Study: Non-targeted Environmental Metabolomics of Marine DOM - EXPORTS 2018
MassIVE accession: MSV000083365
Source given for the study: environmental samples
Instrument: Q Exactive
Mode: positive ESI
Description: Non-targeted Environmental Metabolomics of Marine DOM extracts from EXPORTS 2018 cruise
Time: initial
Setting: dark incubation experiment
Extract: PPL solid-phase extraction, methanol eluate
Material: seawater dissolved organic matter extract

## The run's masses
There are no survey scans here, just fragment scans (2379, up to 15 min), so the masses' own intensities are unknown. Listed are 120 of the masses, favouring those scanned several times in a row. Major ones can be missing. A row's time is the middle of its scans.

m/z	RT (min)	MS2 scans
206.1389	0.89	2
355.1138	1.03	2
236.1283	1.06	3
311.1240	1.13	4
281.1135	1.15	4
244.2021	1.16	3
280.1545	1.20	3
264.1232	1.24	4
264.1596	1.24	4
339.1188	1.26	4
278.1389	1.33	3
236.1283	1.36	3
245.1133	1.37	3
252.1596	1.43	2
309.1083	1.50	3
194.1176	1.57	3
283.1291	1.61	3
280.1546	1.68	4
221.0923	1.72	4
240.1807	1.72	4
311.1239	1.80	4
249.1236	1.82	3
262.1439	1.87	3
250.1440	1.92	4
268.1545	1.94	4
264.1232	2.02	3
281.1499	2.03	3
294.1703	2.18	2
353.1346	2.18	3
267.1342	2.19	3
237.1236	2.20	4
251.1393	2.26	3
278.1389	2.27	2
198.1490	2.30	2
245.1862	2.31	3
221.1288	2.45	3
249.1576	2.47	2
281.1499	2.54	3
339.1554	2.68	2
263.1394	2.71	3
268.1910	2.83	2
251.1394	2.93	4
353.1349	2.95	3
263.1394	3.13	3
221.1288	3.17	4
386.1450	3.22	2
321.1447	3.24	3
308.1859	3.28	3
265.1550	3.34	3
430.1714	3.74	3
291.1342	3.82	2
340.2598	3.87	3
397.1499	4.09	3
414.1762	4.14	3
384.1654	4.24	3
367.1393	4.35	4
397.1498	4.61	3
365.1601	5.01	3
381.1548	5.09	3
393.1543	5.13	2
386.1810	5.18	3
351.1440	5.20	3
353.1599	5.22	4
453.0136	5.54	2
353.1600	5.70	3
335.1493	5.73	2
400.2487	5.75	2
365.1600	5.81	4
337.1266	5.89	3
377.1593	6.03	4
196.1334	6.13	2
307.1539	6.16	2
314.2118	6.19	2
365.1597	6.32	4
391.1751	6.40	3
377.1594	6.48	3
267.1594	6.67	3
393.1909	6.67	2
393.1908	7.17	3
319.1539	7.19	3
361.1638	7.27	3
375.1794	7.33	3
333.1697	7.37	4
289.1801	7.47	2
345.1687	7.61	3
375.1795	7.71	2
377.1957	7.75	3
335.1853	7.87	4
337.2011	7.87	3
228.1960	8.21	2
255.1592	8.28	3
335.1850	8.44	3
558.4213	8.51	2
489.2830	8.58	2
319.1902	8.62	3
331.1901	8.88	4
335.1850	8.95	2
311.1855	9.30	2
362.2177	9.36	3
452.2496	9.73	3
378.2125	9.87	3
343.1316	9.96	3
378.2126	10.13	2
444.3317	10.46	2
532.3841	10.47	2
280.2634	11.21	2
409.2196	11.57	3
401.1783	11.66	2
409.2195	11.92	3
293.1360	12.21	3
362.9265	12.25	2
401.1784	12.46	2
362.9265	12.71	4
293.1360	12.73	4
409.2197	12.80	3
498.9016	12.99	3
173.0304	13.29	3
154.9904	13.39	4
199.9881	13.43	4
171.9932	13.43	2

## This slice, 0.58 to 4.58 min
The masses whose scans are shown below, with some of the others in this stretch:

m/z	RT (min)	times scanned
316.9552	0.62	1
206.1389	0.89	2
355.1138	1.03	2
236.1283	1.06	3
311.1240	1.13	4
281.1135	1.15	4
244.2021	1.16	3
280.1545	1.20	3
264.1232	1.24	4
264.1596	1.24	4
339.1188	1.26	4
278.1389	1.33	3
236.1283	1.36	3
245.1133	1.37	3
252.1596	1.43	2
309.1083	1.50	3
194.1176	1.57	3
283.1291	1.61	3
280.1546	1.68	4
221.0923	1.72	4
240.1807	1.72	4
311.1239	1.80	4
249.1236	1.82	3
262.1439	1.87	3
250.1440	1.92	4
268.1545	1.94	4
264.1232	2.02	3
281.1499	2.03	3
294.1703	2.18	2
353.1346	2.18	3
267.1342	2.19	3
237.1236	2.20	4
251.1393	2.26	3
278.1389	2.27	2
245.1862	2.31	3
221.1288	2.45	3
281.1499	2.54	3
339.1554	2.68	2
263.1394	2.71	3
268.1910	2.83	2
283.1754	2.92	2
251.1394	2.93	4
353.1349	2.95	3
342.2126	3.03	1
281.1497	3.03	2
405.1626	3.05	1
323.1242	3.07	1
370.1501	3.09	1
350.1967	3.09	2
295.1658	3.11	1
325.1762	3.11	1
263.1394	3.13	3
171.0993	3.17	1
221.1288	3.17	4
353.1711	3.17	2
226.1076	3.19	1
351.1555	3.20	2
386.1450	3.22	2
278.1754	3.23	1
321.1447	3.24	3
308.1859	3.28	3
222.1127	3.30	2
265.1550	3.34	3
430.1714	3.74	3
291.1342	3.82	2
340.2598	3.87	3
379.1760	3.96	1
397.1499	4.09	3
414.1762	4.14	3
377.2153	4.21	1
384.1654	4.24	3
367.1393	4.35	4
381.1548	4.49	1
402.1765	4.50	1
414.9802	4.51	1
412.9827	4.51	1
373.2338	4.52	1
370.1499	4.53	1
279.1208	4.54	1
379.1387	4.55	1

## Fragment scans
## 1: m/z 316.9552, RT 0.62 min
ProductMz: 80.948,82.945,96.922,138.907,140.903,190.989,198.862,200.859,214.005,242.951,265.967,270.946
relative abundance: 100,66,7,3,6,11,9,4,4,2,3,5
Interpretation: Reads as inorganic or metal-containing ion.

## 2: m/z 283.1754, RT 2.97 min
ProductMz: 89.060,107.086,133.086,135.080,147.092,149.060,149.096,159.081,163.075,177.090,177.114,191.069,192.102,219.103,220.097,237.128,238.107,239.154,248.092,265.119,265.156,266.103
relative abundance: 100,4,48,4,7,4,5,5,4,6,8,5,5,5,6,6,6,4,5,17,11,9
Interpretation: Fragments with one fitting formula: 147.092 C9H11N2+, 133.086 C6H13O3+, 89.060 C4H9O2+. Candidate ion formulas, none certain: C12H27O7+ 0.22. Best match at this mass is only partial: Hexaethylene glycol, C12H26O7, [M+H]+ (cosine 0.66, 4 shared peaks).

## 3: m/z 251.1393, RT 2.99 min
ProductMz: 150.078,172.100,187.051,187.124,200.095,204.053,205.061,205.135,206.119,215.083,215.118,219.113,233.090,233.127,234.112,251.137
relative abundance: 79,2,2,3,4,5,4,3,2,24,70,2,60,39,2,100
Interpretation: Mass differences fit 2 H2O to 215.118. No confident formula. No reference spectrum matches.

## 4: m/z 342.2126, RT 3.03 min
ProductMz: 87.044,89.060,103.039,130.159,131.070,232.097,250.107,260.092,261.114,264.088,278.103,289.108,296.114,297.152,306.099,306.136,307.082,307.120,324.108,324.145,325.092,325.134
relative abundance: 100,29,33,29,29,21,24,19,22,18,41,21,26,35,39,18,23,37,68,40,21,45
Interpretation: Composition C14H32NO8+; not identified further. Much of the strong signal is not assigned to this ion.

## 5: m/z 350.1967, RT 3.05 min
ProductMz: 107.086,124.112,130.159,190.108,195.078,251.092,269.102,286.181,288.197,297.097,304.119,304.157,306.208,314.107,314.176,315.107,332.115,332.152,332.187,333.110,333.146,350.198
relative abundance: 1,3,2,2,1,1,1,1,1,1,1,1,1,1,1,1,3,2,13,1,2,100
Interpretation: Ion formula probably C19H28NO5+.

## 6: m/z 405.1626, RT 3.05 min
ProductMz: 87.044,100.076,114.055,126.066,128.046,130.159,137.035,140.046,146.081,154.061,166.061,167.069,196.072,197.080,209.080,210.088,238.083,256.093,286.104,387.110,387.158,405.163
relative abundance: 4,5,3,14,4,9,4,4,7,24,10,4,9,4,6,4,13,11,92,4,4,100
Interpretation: Fragments with one fitting formula: 154.061 C6H8N3O2+, 146.081 C6H12NO3+, 130.159 C8H20N+, 126.066 C5H8N3O+, 100.076 C5H10NO+. No confident formula. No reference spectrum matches.

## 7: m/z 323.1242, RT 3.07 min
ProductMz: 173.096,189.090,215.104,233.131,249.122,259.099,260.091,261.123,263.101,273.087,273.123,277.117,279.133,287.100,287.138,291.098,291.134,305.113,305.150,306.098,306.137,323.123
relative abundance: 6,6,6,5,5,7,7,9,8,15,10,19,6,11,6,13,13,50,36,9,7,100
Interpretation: Composition C15H19N2O6+; not identified further.

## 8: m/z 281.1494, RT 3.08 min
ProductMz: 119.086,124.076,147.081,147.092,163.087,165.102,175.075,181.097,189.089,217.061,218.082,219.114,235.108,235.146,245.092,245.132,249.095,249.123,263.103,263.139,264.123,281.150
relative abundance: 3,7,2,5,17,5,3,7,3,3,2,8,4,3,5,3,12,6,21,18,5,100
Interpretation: Composition C14H21N2O4+; not identified further.
Assigned peaks:
  281.150 = C14H21N2O4+ precursor
  264.123 = C14H18NO4+ (NH3 lost)
  263.139 = C14H19N2O3+ (H2O lost)
  249.123 = C13H17N2O3+ (CH4O lost)
  235.108 = C12H15N2O3+ (C2H6O lost)
  219.114 = C12H15N2O2+ (C2H6O2 lost)
  218.082 = C12H12NO3+
  181.097 = C9H13N2O2+
  175.075 = C11H11O2+
  165.102 = C9H13N2O+
  163.087 = C9H11N2O+
  147.092 = C9H11N2+
  147.081 = C10H11O+
  124.076 = C7H10NO+
  119.086 = C9H11+

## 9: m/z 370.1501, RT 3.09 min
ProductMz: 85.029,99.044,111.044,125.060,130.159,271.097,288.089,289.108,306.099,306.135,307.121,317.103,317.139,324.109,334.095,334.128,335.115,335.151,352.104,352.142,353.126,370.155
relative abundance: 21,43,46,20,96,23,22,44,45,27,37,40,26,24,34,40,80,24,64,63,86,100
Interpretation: Mass differences fit 2 H2O to 334.128, C2H6O to 324.109. Fragments with one fitting formula: 130.159 C8H20N+, 125.060 C7H9O2+, 111.044 C6H7O2+, 99.044 C5H7O2+, 85.029 C4H5O2+. No confident formula. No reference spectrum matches.

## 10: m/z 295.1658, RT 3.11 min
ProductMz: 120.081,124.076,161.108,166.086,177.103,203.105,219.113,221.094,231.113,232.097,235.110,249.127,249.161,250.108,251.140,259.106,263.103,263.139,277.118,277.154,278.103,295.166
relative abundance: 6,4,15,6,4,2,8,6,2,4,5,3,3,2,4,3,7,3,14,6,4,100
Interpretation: Ion formula probably C15H23N2O4+. Another ion of the same compound would help confirm this.
Assigned peaks:
  295.166 = C15H23N2O4+ precursor
  277.154 = C15H21N2O3+ (H2O lost)
  263.139 = C14H19N2O3+ (CH4O lost)
  251.140 = C13H19N2O3+ (C2H4O lost)
  250.108 = C13H16NO4+ (C2H7N lost)
  249.161 = C14H21N2O2+ (CH2O2 lost)
  232.097 = C13H14NO3+
  231.113 = C13H15N2O2+
  219.113 = C12H15N2O2+ (C3H8O2 lost)
  177.103 = C10H13N2O+
  166.086 = C9H12NO2+
  161.108 = C10H13N2+
  124.076 = C7H10NO+
  120.081 = C8H10N+

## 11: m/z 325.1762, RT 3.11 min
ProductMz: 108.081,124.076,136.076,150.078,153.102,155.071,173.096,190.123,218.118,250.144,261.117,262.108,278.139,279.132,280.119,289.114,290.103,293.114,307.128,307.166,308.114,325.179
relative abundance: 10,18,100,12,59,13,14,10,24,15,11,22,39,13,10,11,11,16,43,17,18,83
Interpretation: Mass differences fit H2O to 307.166, C2H7N to 280.119, C2H5NO2 to 250.144. Fragments with one fitting formula: 155.071 C8H11O3+, 153.102 C8H13N2O+, 150.078 C6H8N5+, 136.076 C8H10NO+, 124.076 C7H10NO+, 108.081 C7H10N+. No confident formula. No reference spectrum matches.

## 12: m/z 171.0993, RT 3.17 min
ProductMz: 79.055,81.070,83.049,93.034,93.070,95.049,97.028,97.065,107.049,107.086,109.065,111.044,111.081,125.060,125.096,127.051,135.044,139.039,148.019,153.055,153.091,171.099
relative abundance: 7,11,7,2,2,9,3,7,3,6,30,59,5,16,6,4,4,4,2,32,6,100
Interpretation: Fragments with one fitting formula: 127.051 C5H7N2O2+, 125.060 C7H9O2+, 111.044 C6H7O2+, 97.065 C6H9O+, 95.049 C6H7O+. No confident formula. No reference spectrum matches.

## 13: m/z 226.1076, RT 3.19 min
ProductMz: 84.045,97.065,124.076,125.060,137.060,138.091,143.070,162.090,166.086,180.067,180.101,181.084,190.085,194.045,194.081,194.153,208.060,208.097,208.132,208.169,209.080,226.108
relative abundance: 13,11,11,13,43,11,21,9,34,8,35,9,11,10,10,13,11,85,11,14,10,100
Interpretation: C11H16NO4+; most likely C11H15NO4 as [M+H]+. No structure assigned.
Assigned peaks:
  226.108 = C11H16NO4+ precursor
  209.080 = C11H13O4+ (NH3 lost)
  208.097 = C11H14NO3+ (H2O lost)
  194.081 = C10H12NO3+ (CH4O lost)
  190.085 = C11H12NO2+ (2 H2O lost)
  180.101 = C10H14NO2+ (CH2O2 lost)
  166.086 = C9H12NO2+ (C2H4O2 lost)
  143.070 = C7H11O3+ (C4H5NO lost)
  138.091 = C8H12NO+ (C3H4O3 lost)
  137.060 = C8H9O2+ (C3H7NO2 lost)
  125.060 = C7H9O2+
  124.076 = C7H10NO+
  97.065 = C6H9O+
  84.045 = C4H6NO+

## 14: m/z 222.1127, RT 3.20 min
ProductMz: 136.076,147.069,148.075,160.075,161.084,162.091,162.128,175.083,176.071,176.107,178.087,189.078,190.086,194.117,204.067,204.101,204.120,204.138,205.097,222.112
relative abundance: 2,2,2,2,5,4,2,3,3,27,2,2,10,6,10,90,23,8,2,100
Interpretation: C12H16NO3+; most likely C12H15NO3 as [M+H]+. No structure assigned.
Assigned peaks:
  222.112 = C12H16NO3+ precursor
  204.101 = C12H14NO2+ (H2O lost)
  194.117 = C11H16NO2+ (CO lost)
  190.086 = C11H12NO2+ (CH4O lost)
  176.107 = C11H14NO+ (CH2O2 lost)
  162.091 = C10H12NO+ (C2H4O2 lost)

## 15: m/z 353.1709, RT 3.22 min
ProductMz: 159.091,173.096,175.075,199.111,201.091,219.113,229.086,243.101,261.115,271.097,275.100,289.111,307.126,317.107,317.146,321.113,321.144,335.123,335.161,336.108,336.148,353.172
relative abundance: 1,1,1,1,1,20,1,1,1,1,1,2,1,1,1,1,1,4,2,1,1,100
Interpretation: Mass differences fit H2O to 335.161. Candidate ion formulas, none certain: C17H25N2O6+ 0.92. If right, neutral C17H24N2O6, [M+H]+. If C17H25N2O6+: assigned product ions: 335.161 C17H23N2O5+, 271.097 C16H15O4+, 229.086 C14H13O3+, 219.113 C12H15N2O2+. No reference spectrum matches.

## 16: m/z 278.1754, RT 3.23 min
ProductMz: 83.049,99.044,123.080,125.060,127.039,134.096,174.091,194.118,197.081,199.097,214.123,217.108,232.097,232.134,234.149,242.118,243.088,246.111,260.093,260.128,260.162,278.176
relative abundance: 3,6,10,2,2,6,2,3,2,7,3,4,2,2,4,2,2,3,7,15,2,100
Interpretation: Ion formula probably C16H24NO3+. This scan alone may not settle the call.
Assigned peaks:
  278.176 = C16H24NO3+ precursor
  234.149 = C14H20NO2+ (C2H4O lost)
  232.134 = C14H18NO2+ (C2H6O lost)
  214.123 = C14H16NO+
  194.118 = C11H16NO2+ (C5H8O lost)
  174.091 = C11H12NO+
  134.096 = C9H12N+
  127.039 = C6H7O3+
  125.060 = C7H9O2+
  99.044 = C5H7O2+
  83.049 = C5H7O+

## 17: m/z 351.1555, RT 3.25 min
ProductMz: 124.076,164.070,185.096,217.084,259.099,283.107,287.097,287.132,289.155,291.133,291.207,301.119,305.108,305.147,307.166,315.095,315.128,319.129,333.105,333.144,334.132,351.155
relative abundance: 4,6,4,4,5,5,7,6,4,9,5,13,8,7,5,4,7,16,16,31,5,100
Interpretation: Ion formula probably C17H23N2O6+.
Assigned peaks:
  351.155 = C17H23N2O6+ precursor
  333.144 = C17H21N2O5+ (H2O lost)
  319.129 = C16H19N2O5+ (CH4O lost)
  307.166 = C16H23N2O4+ (CO2 lost)
  301.119 = C16H17N2O4+
  291.133 = C15H19N2O4+ (C2H4O2 lost)
  289.155 = C16H21N2O3+ (CH2O3 lost)
  185.096 = C13H13O+
  164.070 = C9H10NO2+
  124.076 = C7H10NO+

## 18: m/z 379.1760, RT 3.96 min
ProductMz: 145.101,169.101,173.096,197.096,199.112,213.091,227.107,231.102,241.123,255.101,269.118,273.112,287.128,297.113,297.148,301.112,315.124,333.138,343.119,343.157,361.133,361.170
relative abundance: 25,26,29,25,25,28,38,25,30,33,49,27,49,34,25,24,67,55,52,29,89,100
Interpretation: Mass differences fit C6H12O6 to 199.112. Fragments with one fitting formula: 169.101 C13H13+, 145.101 C11H13+. No confident formula. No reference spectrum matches.

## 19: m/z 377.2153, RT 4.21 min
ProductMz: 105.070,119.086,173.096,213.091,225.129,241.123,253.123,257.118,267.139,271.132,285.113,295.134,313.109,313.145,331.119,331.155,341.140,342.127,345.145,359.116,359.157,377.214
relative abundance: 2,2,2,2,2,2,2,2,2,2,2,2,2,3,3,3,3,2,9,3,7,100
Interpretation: Composition C16H34NaO8+; not identified further. Another ion of the same compound would help confirm this.

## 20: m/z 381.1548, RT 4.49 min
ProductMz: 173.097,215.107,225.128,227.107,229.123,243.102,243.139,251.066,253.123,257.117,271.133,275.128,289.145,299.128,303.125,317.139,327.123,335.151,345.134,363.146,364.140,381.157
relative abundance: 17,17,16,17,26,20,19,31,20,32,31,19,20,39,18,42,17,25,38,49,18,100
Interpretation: C19H25O8+; most likely C19H24O8 as [M+H]+. No structure assigned.
Assigned peaks:
  381.157 = C19H25O8+ precursor
  345.134 = C19H21O6+ (2 H2O lost)
  327.123 = C19H19O5+ (3 H2O lost)
  317.139 = C18H21O5+ (CH2O2 + H2O lost)
  299.128 = C18H19O4+
  289.145 = C17H21O4+ (C2H4O4 lost)
  275.128 = C16H19O4+
  271.133 = C17H19O3+
  257.117 = C16H17O3+
  253.123 = C17H17O2+
  243.139 = C16H19O2+
  243.102 = C15H15O3+
  229.123 = C15H17O2+
  227.107 = C15H15O2+
  225.128 = C16H17O+
  215.107 = C14H15O2+
  173.097 = C12H13O+

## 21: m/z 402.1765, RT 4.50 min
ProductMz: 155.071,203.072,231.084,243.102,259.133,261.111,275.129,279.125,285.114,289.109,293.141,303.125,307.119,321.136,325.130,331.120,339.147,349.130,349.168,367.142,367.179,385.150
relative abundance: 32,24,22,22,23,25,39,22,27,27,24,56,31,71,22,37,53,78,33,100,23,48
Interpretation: Composition C18H28NO9+; not identified further. This scan alone may not settle the call.

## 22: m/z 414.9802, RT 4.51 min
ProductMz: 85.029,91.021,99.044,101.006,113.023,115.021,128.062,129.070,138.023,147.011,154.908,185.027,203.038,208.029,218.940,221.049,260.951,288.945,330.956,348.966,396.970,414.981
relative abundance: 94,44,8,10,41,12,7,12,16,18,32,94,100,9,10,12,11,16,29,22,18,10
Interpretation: Mass differences fit H2O to 396.970. Fragments with one fitting formula: 129.070 C10H9+, 113.023 C5H5O3+, 99.044 C5H7O2+, 85.029 C4H5O2+. No confident formula. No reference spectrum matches.

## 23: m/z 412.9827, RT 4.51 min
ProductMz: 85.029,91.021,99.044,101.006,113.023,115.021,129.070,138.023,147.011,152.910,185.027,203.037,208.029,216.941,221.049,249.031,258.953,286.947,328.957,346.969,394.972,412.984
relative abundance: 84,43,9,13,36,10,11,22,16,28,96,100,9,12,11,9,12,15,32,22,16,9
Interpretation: Reads as metal adduct ion.

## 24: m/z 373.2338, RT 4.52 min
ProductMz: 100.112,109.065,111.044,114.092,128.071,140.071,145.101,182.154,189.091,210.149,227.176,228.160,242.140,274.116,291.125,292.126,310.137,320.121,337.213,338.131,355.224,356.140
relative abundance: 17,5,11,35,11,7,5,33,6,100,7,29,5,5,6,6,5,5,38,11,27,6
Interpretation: Tentatively O=C(O)CCCCC(=O)NCCCCCCNC(=O)CCCCC(=O)O or a related isomer (C18H32N2O6, [M+H]+). Class: Carboxylic acids and derivatives.
Assigned peaks:
  337.213 = C18H29N2O4+ (2 H2O lost)
  242.140 = C12H20NO4+
  228.160 = C12H22NO3+
  227.176 = C12H23N2O2+
  210.149 = C12H20NO2+
  189.091 = C12H13O2+
  182.154 = C11H20NO+
  145.101 = C11H13+
  140.071 = C7H10NO2+
  128.071 = C6H10NO2+
  114.092 = C6H12NO+
  111.044 = C6H7O2+
  109.065 = C7H9O+
  100.112 = C6H14N+
Ranked candidates for C18H32N2O6 [M+H]+:
  O=C(O)CCCCC(=O)NCCCCCCNC(=O)CCCCC(=O)O (25%)
  none of these (75%)

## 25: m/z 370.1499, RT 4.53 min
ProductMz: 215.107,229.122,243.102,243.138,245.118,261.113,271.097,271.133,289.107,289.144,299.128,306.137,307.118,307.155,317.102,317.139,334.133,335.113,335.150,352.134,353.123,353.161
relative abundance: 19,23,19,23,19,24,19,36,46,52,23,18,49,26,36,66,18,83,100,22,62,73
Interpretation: C17H24NO8+; most likely C17H20O8 as [M+NH4]+. No structure assigned.
Assigned peaks:
  353.123 = C17H21O8+ (NH3 lost)
  335.113 = C17H19O7+ (H2O + NH3 lost)
  317.102 = C17H17O6+ (2 H2O + NH3 lost)
  307.118 = C16H19O6+ (CH5NO2 lost)
  289.107 = C16H17O5+
  271.097 = C16H15O4+
  261.113 = C15H17O4+
  245.118 = C15H17O3+
  243.138 = C16H19O2+
  243.102 = C15H15O3+
  229.122 = C15H17O2+
  215.107 = C14H15O2+

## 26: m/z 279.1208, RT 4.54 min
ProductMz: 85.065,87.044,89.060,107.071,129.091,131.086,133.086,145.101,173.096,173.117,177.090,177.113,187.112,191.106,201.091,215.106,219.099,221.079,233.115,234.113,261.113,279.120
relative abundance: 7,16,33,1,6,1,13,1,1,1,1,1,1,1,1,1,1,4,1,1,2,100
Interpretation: Ion formula probably C13H20NaO5+. Another ion of the same compound would help confirm this.
Assigned peaks:
  279.120 = C13H20NaO5+ precursor
  221.079 = C10H14NaO4+ (C3H6O lost)
  133.086 = C6H13O3+
  129.091 = C7H13O2+
  89.060 = C4H9O2+
  87.044 = C4H7O2+
  85.065 = C5H9O+

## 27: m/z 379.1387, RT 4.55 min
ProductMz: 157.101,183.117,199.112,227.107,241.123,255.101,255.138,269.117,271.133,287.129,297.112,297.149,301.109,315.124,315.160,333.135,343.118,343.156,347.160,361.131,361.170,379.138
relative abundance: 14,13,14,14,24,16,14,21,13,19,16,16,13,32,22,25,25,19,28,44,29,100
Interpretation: Ion formula probably C19H23O8+.
Assigned peaks:
  379.138 = C19H23O8+ precursor
  343.118 = C19H19O6+ (2 H2O lost)
  297.112 = C18H17O4+
  287.129 = C17H19O4+ (C2H4O4 lost)
  271.133 = C17H19O3+
  269.117 = C17H17O3+
  255.138 = C17H19O2+
  255.101 = C16H15O3+
  241.123 = C16H17O2+
  227.107 = C15H15O2+
  199.112 = C14H15O+
  183.117 = C14H15+
  157.101 = C12H13+

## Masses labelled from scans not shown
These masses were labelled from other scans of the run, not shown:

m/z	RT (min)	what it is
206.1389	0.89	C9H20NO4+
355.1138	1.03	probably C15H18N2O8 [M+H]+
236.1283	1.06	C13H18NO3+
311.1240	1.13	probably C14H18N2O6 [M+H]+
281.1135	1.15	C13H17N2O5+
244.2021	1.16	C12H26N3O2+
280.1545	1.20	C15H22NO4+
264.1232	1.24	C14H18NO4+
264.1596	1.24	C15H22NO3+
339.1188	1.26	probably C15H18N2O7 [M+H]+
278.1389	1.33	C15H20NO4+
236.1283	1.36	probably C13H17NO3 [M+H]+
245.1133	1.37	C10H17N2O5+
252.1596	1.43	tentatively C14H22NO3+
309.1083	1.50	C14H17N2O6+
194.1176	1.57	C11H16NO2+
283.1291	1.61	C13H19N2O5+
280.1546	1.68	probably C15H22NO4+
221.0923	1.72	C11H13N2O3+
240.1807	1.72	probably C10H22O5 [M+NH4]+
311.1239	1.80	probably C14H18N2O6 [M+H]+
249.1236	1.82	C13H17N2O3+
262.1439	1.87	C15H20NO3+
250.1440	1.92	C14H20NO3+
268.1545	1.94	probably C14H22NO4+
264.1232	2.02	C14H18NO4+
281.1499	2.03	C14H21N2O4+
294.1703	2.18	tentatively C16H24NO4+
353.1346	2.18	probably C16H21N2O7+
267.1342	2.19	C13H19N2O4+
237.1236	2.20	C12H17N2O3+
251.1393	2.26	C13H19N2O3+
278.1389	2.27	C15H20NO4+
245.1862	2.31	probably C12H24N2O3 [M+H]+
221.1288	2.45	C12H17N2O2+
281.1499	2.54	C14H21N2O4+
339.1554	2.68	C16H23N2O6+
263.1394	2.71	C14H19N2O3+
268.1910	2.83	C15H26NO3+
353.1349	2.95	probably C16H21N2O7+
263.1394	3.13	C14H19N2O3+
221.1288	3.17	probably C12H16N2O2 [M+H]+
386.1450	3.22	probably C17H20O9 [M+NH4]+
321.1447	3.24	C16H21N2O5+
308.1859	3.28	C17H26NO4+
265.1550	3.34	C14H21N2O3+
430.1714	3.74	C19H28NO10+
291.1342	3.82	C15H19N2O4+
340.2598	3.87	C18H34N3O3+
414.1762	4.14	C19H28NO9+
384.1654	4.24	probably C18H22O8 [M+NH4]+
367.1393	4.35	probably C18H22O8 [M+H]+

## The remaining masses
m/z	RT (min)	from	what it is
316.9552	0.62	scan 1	probably an inorganic or metal-containing ion
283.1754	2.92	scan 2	unknown
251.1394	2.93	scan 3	unknown
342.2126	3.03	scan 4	probably C14H32NO8+ (the spectrum may be mixed)
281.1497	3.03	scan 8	C14H21N2O4+
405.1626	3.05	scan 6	unknown
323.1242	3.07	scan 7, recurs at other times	probably C15H19N2O6+ (perhaps background, or a peak's tail)
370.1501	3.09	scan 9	unknown
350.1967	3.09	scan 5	tentatively C19H28NO5+
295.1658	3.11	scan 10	tentatively C15H23N2O4+
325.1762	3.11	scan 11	unknown
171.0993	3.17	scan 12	unknown
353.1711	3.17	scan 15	unknown
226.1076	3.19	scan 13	probably C11H15NO4 [M+H]+
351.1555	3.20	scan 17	tentatively C17H23N2O6+
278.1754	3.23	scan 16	tentatively C16H24NO3+
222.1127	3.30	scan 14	probably C12H15NO3 [M+H]+
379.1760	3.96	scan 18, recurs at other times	unknown (perhaps background, or a peak's tail)
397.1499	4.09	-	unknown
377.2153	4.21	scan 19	probably C16H34NaO8+
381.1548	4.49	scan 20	probably C19H24O8 [M+H]+
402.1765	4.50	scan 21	probably C18H28NO9+
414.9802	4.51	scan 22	unknown
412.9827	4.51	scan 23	probably a metal adduct ion
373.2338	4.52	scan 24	tentatively O=C(O)CCCCC(=O)NCCCCCCNC(=O)CCCCC(=O)O or an isomer, C18H32N2O6 [M+H]+, usually a lab contaminant
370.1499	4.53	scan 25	probably C17H20O8 [M+NH4]+
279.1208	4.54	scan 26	tentatively C13H20NaO5+
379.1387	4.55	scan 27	tentatively C19H23O8+